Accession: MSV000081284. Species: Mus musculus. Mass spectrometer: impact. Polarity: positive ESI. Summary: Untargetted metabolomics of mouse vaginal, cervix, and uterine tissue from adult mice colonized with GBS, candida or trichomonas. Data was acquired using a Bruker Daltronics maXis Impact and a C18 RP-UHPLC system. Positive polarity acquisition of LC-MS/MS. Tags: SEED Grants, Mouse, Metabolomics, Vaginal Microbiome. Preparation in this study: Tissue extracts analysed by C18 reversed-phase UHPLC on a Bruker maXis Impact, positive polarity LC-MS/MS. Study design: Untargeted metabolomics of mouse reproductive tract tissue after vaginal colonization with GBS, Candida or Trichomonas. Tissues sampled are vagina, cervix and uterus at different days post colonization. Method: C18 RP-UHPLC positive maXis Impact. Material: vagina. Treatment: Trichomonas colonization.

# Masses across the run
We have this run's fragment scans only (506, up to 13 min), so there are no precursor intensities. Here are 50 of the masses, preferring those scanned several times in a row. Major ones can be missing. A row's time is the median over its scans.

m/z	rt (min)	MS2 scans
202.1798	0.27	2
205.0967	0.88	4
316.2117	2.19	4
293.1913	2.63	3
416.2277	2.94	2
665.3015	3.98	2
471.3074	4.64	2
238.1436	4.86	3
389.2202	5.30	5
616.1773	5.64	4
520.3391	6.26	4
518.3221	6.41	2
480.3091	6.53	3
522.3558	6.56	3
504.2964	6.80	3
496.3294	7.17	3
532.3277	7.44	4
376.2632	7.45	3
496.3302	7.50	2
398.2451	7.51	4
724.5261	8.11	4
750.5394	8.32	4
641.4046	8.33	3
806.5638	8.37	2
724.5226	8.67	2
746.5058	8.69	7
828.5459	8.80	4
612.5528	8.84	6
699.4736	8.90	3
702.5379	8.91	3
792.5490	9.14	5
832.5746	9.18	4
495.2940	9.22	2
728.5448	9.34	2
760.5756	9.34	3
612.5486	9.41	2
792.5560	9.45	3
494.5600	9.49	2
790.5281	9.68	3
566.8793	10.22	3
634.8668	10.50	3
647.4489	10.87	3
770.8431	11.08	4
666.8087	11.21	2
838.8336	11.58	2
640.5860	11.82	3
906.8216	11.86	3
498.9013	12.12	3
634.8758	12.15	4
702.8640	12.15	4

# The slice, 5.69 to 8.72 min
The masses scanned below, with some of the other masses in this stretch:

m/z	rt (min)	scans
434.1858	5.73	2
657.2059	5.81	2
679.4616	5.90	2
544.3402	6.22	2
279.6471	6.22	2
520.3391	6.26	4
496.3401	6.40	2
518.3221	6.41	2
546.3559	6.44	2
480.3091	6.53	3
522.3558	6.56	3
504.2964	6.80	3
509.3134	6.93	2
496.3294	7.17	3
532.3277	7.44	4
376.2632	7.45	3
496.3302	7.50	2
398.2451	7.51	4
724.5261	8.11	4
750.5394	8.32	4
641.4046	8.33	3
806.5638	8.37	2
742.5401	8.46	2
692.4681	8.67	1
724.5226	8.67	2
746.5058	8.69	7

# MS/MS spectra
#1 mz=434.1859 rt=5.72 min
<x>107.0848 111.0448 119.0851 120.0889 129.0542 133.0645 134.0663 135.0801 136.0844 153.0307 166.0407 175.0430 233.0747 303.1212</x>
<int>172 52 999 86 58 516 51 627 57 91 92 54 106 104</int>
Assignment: Fragments with one fitting formula: 119.0851 C9H11+, 111.0448 C6H7O2+, 107.0848 C8H11+.

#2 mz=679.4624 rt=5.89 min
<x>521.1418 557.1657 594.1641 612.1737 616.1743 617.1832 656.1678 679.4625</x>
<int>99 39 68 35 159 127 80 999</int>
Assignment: Ion formula C33H68NaO12+; adduct and structure open. Another ion of the same compound would help confirm this.

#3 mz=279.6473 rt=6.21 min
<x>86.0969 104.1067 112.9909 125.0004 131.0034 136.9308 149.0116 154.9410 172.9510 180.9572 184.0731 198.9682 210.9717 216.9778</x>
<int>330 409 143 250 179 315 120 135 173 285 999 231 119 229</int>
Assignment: Unknown.

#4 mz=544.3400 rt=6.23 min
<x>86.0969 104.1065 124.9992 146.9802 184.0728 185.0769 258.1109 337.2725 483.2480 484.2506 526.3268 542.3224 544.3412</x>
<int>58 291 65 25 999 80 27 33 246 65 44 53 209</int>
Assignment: Probably LPC 20:4, C28H50NO7P, as [M+H]+. Confidence 0.73.
Annotated peaks: 544.3412 = C28H51NO7P+ precursor; 526.3268 = C28H49NO6P+ loss of H2O; 184.0728 = C5H15NO4P+; 124.9992 = C2H6O4P+; 104.1065 = C5H14NO+; 86.0969 = C5H12N+

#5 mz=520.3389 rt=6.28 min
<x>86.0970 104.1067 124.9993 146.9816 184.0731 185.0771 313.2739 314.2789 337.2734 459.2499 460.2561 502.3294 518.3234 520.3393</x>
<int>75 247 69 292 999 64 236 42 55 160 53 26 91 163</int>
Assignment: Tentatively the lipid LPC 18:2 (C26H50NO7P, [M+H]+). Confidence 0.54.
Annotated peaks: 520.3393 = C26H51NO7P+ precursor; 337.2734 = C21H37O3+; 313.2739 = C19H37O3+; 184.0731 = C5H15NO4P+; 124.9993 = C2H6O4P+; 104.1067 = C5H14NO+; 86.0970 = C5H12N+

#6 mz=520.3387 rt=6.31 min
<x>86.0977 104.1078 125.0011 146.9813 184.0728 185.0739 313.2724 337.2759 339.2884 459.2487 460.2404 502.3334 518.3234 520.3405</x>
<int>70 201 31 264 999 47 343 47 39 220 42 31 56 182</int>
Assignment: Tentatively the lipid LPC 18:2 (C26H50NO7P, [M+H]+). Confidence 0.54.
Annotated peaks: 520.3405 = C26H51NO7P+ precursor; 313.2724 = C19H37O3+; 184.0728 = C5H15NO4P+; 104.1078 = C5H14NO+

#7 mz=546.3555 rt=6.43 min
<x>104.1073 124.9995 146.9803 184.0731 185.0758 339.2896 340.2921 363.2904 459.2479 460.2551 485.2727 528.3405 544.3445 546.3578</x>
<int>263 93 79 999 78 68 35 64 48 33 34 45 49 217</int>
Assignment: Probably LPC 20:3, C28H52NO7P, as [M+H]+. Confidence 0.72.
Annotated peaks: 546.3578 = C28H53NO7P+ precursor; 459.2479 = C23H40O7P+ loss of C5H13N; 363.2904 = C23H39O3+; 339.2896 = C21H39O3+; 184.0731 = C5H15NO4P+; 124.9995 = C2H6O4P+; 104.1073 = C5H14NO+

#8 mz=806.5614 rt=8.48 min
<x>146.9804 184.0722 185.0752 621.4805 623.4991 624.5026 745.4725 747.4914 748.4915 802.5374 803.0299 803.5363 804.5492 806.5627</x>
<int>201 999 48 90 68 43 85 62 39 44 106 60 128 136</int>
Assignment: Tentatively the lipid PC 38:7 (C46H78NO8P, [M+H]+). What was isolated is the M+2 isotope of that ion. Confidence 0.63.

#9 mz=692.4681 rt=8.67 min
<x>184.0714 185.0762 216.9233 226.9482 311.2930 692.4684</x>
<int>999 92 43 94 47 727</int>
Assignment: Ion formula probably C39H67NO7P+. A better scan would help confirm this.

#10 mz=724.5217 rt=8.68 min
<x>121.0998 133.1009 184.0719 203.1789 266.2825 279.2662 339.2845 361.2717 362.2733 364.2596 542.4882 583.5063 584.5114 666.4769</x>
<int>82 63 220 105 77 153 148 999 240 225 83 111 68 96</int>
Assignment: Ion formula probably C39H76NNaO7P+. Confidence 0.83. Likely class: Glycerophospholipids. Another ion of the same compound would help confirm this.
Annotated peaks: 584.5114 = C33H72NNaO3P+; 583.5063 = C37H68NaO3+; 542.4882 = C34H65NNaO2+; 279.2662 = C17H36NaO+; 203.1789 = C15H23+; 133.1009 = C10H13+

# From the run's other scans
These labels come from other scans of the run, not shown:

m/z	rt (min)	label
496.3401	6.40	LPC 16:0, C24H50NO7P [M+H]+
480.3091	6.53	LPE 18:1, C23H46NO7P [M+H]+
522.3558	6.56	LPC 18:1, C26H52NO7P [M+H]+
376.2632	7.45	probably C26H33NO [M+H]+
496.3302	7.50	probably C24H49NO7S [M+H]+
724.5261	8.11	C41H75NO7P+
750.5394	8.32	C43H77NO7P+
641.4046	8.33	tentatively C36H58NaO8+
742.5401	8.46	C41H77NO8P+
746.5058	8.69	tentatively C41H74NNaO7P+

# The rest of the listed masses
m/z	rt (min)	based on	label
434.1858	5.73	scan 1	unknown
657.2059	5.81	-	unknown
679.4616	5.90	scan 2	probably C33H68NaO12+
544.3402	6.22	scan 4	likely LPC 20:4, C28H50NO7P [M+H]+
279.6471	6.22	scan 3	unknown
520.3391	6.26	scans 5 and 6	tentatively LPC 18:2, C26H50NO7P [M+H]+
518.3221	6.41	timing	probably [M+Na]+ of the molecule that gives 496.3401 (LPC 16:0)
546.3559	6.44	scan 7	likely LPC 20:3, C28H52NO7P [M+H]+
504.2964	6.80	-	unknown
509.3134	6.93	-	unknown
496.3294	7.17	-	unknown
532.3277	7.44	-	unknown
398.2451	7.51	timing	probably [M+Na]+ of the molecule that gives 376.2632 (C26H33NO)
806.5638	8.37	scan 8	perhaps an isotope peak of C46H79NO8P+
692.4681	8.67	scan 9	tentatively C39H67NO7P+
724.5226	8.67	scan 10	tentatively C39H76NNaO7P+

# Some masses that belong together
- At 6.40 min, 2 masses probably come from one molecule, LPC 16:0 (C24H50NO7P): 496.3401 [M+H]+ and 518.3221 [M+Na]+.
- At 7.45 min, 2 masses probably come from one molecule, C26H33NO: 376.2632 [M+H]+ and 398.2451 [M+Na]+.